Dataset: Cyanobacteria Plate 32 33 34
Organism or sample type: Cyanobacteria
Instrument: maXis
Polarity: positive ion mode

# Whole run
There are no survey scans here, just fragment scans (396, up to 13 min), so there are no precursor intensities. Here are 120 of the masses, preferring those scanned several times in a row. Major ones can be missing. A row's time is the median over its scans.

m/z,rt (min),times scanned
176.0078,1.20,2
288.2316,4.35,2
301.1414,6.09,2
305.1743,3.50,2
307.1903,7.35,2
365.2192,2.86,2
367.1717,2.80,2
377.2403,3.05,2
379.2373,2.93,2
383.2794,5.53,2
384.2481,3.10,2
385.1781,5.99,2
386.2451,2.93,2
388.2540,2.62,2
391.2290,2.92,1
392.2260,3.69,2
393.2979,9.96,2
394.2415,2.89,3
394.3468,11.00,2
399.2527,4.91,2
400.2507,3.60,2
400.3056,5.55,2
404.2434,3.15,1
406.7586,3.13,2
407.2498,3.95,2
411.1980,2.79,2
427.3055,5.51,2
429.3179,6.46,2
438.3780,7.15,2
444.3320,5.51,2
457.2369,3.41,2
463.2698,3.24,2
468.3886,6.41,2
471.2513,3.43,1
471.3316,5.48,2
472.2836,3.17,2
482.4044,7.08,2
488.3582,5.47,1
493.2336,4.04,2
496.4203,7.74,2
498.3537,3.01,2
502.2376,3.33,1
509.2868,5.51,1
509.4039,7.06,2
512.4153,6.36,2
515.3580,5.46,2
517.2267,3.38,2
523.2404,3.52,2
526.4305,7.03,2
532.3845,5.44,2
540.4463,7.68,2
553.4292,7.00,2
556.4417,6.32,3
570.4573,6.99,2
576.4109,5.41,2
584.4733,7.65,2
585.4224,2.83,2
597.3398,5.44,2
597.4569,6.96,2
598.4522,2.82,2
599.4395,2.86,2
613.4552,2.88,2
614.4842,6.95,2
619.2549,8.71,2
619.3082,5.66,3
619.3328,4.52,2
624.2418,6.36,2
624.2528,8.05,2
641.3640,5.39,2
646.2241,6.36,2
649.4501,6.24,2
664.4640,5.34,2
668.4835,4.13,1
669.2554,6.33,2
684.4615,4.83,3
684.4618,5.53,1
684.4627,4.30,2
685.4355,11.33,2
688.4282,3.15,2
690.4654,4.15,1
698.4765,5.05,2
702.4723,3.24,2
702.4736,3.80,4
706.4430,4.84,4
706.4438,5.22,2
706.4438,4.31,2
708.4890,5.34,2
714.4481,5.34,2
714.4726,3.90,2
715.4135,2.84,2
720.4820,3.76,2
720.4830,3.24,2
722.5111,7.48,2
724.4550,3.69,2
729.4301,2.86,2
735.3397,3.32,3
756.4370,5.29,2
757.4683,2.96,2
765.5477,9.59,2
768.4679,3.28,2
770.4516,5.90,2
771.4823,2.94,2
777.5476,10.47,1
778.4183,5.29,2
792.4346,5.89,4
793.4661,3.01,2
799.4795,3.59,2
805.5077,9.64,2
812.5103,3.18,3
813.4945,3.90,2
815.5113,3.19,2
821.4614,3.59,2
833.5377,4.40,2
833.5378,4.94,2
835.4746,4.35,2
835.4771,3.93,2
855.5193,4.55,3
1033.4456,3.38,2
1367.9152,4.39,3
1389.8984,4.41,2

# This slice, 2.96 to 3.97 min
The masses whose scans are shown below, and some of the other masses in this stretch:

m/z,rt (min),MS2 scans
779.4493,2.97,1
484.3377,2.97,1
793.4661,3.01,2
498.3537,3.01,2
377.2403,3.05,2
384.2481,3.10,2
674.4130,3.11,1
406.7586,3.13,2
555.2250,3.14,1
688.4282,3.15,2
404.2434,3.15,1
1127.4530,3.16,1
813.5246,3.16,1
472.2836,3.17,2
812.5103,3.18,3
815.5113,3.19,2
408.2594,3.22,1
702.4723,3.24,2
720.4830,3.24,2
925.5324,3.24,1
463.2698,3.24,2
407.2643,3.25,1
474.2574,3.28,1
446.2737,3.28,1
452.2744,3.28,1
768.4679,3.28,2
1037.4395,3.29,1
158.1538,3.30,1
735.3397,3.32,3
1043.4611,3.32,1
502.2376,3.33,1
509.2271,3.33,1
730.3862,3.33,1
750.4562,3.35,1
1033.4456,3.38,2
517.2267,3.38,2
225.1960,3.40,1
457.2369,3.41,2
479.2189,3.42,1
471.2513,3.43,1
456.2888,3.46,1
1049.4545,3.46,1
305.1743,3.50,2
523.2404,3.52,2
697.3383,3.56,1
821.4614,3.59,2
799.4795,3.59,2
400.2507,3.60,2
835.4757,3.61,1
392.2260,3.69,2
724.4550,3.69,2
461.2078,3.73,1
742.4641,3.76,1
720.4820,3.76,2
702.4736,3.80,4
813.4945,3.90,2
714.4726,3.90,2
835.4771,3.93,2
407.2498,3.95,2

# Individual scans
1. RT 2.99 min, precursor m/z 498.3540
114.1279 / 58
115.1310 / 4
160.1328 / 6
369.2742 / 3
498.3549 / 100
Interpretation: Fragments with one fitting formula: 114.1279 C7H16N+. Formula candidates: C26H48N3O6+, score 0.25. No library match.

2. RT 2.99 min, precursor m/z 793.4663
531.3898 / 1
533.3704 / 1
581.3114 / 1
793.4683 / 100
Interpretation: Tentatively CCC(C)C(C(CC(=O)N1CCCC1C(OC)C(C)C(=O)NC(Cc1ccccc1)c1nccs1)OC)N(C)C(=O)C(NC(=O)C(NC)C(C)C)C(C)C or a related isomer (C41H66N6O6S, [M+Na]+). Confidence 0.52.

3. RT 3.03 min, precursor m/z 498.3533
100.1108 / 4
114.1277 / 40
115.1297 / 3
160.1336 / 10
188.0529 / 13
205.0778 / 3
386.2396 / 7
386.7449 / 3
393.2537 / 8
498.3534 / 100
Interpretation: Fragments with one fitting formula: 160.1336 C8H18NO2+, 114.1277 C7H16N+. Formula: undetermined. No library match.

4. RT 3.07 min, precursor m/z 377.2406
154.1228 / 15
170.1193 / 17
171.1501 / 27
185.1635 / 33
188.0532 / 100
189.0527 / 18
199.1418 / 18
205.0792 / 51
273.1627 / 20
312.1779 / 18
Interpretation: Fragments with one fitting formula: 171.1501 C9H19N2O+. Formula: undetermined. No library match.

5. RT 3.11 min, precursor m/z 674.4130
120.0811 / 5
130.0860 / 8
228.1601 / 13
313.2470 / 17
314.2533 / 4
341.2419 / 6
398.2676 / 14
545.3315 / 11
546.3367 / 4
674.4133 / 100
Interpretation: Likely formula C35H55N5O8 ([M+H]+, ion C35H56N5O8+). Confidence 0.97.
Peaks:
674.4133 = precursor
545.3315 = C29H45N4O6+
398.2676 = C25H36NO3+
228.1601 = C12H22NO3+
130.0860 = C6H12NO2+
120.0811 = C8H10N+

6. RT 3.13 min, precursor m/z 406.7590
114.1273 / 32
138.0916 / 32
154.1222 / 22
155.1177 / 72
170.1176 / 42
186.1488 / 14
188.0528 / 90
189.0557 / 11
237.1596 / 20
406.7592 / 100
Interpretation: Fragments with one fitting formula: 138.0916 C8H12NO+, 114.1273 C7H16N+. Formula: undetermined. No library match.

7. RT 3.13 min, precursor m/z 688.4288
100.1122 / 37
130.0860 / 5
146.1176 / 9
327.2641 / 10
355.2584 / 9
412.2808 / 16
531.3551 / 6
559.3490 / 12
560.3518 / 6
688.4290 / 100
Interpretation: Likely formula C36H57N5O8 ([M+H]+, ion C36H58N5O8+). Confidence 0.98.
Peaks:
688.4290 = precursor
412.2808 = C21H38N3O5+
355.2584 = C19H35N2O4+
327.2641 = C18H35N2O3+
146.1176 = C7H16NO2+
130.0860 = C6H12NO2+
100.1122 = C6H14N+

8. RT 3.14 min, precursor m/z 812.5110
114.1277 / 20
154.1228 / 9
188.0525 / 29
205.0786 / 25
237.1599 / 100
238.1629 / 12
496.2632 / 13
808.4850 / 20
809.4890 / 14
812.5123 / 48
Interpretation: Likely formula C43H69N7O6S ([M+H]+, ion C43H70N7O6S+). Confidence 0.85. Likely class: Peptidomimetics.
Peaks:
812.5123 = precursor
237.1599 = C13H21N2O2+
205.0786 = C11H13N2S+
154.1228 = C9H16NO+
114.1277 = C7H16N+
Chance of each structure for C43H66N6O6S [M+NH4]+:
CCC(C)C(C(CC(=O)N1CCCC1C(OC)C(C)C(=O)NC(Cc1ccccc1)c1nccs1)OC)N(C)C(=O)C(NC(=O)C1C2CCC(C2)N1C)C(C)C 0.16
none of these 0.84

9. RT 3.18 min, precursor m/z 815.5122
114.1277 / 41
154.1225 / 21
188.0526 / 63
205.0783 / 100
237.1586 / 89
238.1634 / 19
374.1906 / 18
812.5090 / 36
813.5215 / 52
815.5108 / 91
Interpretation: Likely formula C43H70N6O7S ([M+H]+, ion C43H71N6O7S+). Confidence 0.77.
Peaks:
815.5108 = precursor
237.1586 = C13H21N2O2+
205.0783 = C11H13N2S+
188.0526 = C11H10NS+
154.1225 = C9H16NO+
114.1277 = C7H16N+

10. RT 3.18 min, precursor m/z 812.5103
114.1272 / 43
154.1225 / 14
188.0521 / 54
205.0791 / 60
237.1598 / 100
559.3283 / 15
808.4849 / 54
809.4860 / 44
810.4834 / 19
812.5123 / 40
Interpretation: Likely formula C43H69N7O6S ([M+H]+, ion C43H70N7O6S+). Confidence 0.85. Likely class: Peptidomimetics.
Peaks:
812.5123 = precursor
237.1598 = C13H21N2O2+
205.0791 = C11H13N2S+
154.1225 = C9H16NO+
114.1272 = C7H16N+
Chance of each structure for C43H66N6O6S [M+NH4]+:
CCC(C)C(C(CC(=O)N1CCCC1C(OC)C(C)C(=O)NC(Cc1ccccc1)c1nccs1)OC)N(C)C(=O)C(NC(=O)C1C2CCC(C2)N1C)C(C)C 0.16
none of these 0.84

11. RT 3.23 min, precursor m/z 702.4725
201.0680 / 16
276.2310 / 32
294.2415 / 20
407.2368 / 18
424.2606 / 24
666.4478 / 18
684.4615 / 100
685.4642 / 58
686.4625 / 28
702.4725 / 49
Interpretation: Neutral losses: H2O to 684.4615, 2 H2O to 666.4478. Formula: undetermined. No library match.

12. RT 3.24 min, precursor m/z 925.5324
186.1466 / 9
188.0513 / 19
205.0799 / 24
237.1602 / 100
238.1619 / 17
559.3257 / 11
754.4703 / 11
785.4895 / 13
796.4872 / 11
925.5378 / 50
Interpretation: Neutral losses: C5H7NO3 to 796.4872. Formula: undetermined. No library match.

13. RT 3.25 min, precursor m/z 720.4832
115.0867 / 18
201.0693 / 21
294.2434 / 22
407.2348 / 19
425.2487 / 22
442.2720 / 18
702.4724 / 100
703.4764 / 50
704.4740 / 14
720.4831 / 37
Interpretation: Neutral losses: H2O to 702.4724. Fragments with one fitting formula: 115.0867 C5H11N2O+. Formula: undetermined. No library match.

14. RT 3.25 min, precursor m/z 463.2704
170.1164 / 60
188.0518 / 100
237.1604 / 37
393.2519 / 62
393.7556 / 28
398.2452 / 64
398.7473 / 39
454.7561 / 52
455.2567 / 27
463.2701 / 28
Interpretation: Formula: undetermined. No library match.

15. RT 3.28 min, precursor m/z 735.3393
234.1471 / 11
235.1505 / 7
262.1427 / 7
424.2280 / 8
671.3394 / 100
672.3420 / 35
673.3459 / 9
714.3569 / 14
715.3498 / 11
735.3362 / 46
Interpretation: Likely formula C37H52N4O8S ([M+Na]+, ion C37H52N4NaO8S+). This ion alone may not settle the call. Confidence 0.86.

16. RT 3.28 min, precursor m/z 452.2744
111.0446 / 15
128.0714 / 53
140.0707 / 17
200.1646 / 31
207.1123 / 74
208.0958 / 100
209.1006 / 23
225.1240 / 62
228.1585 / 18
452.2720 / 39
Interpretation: Fragments with one fitting formula: 128.0714 C6H10NO2+, 111.0446 C6H7O2+. Formula: undetermined. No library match.

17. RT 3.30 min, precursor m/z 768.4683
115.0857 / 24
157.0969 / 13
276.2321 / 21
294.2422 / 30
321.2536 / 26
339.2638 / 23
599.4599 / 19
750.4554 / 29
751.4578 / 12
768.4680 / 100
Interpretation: Neutral losses: H2O to 750.4554. Fragments with one fitting formula: 115.0857 C5H11N2O+. Formula: undetermined. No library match.

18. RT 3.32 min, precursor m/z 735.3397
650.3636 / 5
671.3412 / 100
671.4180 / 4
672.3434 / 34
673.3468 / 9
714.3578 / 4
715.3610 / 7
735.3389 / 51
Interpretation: Likely formula C37H52N4O8S ([M+Na]+, ion C37H52N4NaO8S+). This ion alone may not settle the call. Confidence 0.87.

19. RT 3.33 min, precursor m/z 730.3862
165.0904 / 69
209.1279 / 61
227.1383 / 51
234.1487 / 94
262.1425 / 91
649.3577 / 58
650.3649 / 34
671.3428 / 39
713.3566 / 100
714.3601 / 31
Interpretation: Elutes with scan 15, and the two masses fit one molecule, C37H52N4O8S, as [M+Na]+ there and [M+NH4]+ here. That would make the ion C37H56N5O8S+.
Peaks:
713.3566 = C37H53N4O8S+ loss of NH3
671.3428 = C35H51N4O7S+ loss of C2H5NO
649.3577 = C36H49N4O7+
234.1487 = C14H20NO2+
227.1383 = C11H19N2O3+
209.1279 = C11H17N2O2+
165.0904 = C10H13O2+

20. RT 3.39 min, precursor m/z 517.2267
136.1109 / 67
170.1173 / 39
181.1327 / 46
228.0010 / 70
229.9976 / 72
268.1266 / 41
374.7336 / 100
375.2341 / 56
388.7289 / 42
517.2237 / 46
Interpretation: Formula: undetermined. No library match.

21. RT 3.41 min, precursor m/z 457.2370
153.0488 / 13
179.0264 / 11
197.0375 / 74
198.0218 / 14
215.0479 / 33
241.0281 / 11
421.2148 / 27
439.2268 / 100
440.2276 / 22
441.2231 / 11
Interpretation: Neutral losses: H2O to 439.2268, 2 H2O to 421.2148. Formula candidates: C22H37N2O6S+, score 0.40. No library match.

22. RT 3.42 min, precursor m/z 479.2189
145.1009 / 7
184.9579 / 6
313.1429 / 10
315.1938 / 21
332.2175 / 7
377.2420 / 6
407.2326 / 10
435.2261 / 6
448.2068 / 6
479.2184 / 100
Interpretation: Neutral losses: CO2 to 435.2261. Fragments with one fitting formula: 145.1009 C11H13+. Formula: undetermined. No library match.

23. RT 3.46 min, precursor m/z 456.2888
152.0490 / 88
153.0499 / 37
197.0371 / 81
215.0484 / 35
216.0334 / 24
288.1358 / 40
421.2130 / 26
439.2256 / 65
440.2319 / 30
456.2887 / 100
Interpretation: Formula: undetermined. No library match.

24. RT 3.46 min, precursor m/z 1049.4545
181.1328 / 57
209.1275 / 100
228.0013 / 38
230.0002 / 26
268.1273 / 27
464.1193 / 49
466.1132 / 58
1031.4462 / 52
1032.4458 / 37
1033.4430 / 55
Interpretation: Neutral losses: H2O to 1031.4462. Formula: undetermined. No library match.

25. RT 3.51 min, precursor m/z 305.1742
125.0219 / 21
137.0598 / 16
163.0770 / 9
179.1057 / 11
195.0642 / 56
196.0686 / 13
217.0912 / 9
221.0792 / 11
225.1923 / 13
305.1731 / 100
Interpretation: Ion formula probably C16H26NaO4+. A better scan would help confirm this.

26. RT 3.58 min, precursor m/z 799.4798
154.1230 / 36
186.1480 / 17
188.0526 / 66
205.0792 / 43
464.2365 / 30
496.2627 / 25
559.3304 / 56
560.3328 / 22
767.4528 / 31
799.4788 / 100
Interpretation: Likely formula C42H66N6O7S ([M+H]+, ion C42H67N6O7S+). Confidence 0.88.
Peaks:
799.4788 = precursor
767.4528 = C41H63N6O6S+ loss of CH4O
496.2627 = C28H38N3O3S+
205.0792 = C11H13N2S+
188.0526 = C11H10NS+
186.1480 = C10H20NO2+
154.1230 = C9H16NO+

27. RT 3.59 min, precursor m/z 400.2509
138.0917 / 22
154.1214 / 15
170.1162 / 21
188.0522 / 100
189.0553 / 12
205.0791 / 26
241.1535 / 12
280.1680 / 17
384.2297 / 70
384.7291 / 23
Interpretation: Fragments with one fitting formula: 138.0917 C8H12NO+. Formula: undetermined. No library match.

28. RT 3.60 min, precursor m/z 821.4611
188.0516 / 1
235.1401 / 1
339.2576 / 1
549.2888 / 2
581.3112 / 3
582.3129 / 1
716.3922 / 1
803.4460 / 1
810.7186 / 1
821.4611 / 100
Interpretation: Appears at about the same time as scan 26, and together they fit one molecule, C42H66N6O7S, as [M+H]+ there and [M+Na]+ here. The ion is then C42H66N6NaO7S+.
Peaks:
821.4611 = precursor
803.4460 = C42H64N6NaO6S+ loss of H2O

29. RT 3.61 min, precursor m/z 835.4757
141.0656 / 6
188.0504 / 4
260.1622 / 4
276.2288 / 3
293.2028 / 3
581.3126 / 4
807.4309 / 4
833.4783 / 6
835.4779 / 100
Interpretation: Likely formula C43H68N6O7S ([M+Na]+, ion C43H68N6NaO7S+). This ion alone may not settle the call. Confidence 0.90.
Peaks:
835.4779 = precursor
260.1622 = C14H23NNaO2+
141.0656 = C6H9N2O2+

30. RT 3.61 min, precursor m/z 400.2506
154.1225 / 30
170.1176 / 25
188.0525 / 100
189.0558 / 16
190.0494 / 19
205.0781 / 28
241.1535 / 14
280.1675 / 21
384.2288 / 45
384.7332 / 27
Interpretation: Formula: undetermined. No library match.

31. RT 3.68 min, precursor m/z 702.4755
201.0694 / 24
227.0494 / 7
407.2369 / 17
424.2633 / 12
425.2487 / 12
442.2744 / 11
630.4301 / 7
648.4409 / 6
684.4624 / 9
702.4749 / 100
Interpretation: Neutral losses: H2O to 684.4624, 3 H2O to 648.4409. Formula candidates: C36H68N3O8S+, score 0.09. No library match.

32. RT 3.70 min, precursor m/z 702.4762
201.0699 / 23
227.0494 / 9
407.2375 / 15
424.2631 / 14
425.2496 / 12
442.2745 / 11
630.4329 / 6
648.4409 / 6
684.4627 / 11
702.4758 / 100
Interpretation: Neutral losses: H2O to 684.4627, 3 H2O to 648.4409. Formula: undetermined. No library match.

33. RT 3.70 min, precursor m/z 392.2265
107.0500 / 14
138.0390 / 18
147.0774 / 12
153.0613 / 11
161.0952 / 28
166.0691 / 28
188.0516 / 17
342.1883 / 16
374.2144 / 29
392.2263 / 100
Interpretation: Ion formula probably C22H34NO3S+. Confidence 0.70.
Peaks:
392.2263 = precursor
374.2144 = C22H32NO2S+ loss of H2O
342.1883 = C21H28NOS+
188.0516 = C11H10NS+
166.0691 = C9H12NS+
161.0952 = C11H13O+
153.0613 = C8H11NS+•
107.0500 = C7H7O+

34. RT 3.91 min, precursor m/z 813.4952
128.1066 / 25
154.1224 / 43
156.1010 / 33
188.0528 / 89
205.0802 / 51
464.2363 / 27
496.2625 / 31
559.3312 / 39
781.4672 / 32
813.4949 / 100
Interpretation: Tentatively CCC(C)C(C(CC(=O)N1CCCC1C(OC)C(C)C(=O)NC(Cc1ccccc1)c1nccs1)OC)N(C)C(=O)C(NC(=O)C(C(C)C)N(C)C(C)=O)C(C)C or a related isomer (C43H68N6O7S, [M+H]+). Confidence 0.50. Likely class: Peptidomimetics.
Peaks:
813.4949 = precursor
781.4672 = C42H65N6O6S+ loss of CH4O
496.2625 = C28H38N3O3S+
205.0802 = C11H13N2S+
188.0528 = C11H10NS+
156.1010 = C8H14NO2+
154.1224 = C9H16NO+
128.1066 = C7H14NO+
Chance of each structure for C43H68N6O7S [M+H]+:
CCC(C)C(C(CC(=O)N1CCCC1C(OC)C(C)C(=O)NC(Cc1ccccc1)c1nccs1)OC)N(C)C(=O)C(NC(=O)C(C(C)C)N(C)C(C)=O)C(C)C 0.10
none of these 0.90

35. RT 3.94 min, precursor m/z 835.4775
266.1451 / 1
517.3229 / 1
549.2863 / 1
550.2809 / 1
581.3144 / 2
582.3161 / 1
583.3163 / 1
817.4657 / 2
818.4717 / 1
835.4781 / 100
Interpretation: Elutes with scan 34, and the two masses fit one molecule, C43H68N6O7S, as [M+H]+ there and [M+Na]+ here. That would make the ion C43H68N6NaO7S+.
Peaks:
835.4781 = precursor
818.4717 = C43H67N6NaO6S+•
817.4657 = C43H66N6NaO6S+ loss of H2O

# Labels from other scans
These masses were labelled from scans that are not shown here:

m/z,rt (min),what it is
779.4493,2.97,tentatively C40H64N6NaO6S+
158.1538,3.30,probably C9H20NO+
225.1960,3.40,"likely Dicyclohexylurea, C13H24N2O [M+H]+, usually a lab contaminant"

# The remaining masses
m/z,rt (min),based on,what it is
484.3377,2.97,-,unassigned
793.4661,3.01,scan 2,"tentatively CCC(C)C(C(CC(=O)N1CCCC1C(OC)C(C)C(=O)NC(Cc1ccccc1)c1nccs1)OC)N(C)C(=O)C(NC(=O)C(NC)C(C)C)C(C)C or an isomer, C41H66N6O6S [M+Na]+"
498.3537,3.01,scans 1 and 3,unassigned
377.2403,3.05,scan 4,unassigned
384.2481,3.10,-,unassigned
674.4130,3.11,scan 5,probably C35H55N5O8 [M+H]+
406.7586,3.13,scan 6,unassigned
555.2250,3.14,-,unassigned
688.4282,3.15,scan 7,probably C36H57N5O8 [M+H]+
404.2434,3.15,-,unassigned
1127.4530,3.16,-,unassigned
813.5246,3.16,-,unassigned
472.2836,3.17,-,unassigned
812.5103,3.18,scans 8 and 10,probably C43H69N7O6S [M+H]+
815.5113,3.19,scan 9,probably C43H70N6O7S [M+H]+
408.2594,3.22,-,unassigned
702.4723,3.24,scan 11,unassigned
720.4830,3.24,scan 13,unassigned
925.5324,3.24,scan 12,unassigned
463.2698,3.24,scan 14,unassigned
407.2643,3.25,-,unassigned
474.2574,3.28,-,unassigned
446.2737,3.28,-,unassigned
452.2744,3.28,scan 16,unassigned
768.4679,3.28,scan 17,unassigned
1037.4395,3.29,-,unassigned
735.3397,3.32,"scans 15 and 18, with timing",probably [M+Na]+ of the molecule that gives 730.3862 (C37H52N4O8S)
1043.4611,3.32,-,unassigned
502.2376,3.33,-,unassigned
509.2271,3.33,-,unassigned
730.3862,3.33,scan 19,probably C37H52N4O8S [M+NH4]+
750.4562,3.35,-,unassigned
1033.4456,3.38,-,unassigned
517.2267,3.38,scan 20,unassigned
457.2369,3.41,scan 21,unassigned
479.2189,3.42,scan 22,unassigned
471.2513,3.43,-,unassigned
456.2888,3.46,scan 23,unassigned
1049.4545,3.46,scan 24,unassigned
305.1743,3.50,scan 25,tentatively C16H26NaO4+
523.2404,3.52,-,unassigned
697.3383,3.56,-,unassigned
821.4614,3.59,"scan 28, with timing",probably [M+Na]+ of the molecule that gives 799.4795 (C42H66N6O7S)
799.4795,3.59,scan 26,probably C42H66N6O7S [M+H]+
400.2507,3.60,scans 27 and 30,unassigned
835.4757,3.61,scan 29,probably C43H68N6O7S [M+Na]+
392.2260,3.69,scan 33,tentatively C22H34NO3S+
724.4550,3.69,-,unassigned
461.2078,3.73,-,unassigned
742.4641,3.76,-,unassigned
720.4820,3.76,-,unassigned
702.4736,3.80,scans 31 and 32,unassigned
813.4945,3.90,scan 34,"tentatively CCC(C)C(C(CC(=O)N1CCCC1C(OC)C(C)C(=O)NC(Cc1ccccc1)c1nccs1)OC)N(C)C(=O)C(NC(=O)C(C(C)C)N(C)C(C)=O)C(C)C or an isomer, C43H68N6O7S [M+H]+"
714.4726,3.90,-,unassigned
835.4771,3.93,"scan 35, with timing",probably [M+Na]+ of the molecule that gives 813.4945 (C43H68N6O7S)
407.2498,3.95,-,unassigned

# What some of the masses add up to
- At 3.33 min, 2 masses probably come from one molecule, C37H52N4O8S: 730.3862 [M+NH4]+ and 735.3397 [M+Na]+.
- At 3.59 min, 2 masses probably come from one molecule, C42H66N6O7S: 799.4795 [M+H]+ and 821.4614 [M+Na]+.
- At 3.90 min, 2 masses probably come from one molecule, tentatively CCC(C)C(C(CC(=O)N1CCCC1C(OC)C(C)C(=O)NC(Cc1ccccc1)c1nccs1)OC)N(C)C(=O)C(NC(=O)C(C(C)C)N(C)C(C)=O)C(C)C or an isomer (C43H68N6O7S): 813.4945 [M+H]+ and 835.4771 [M+Na]+.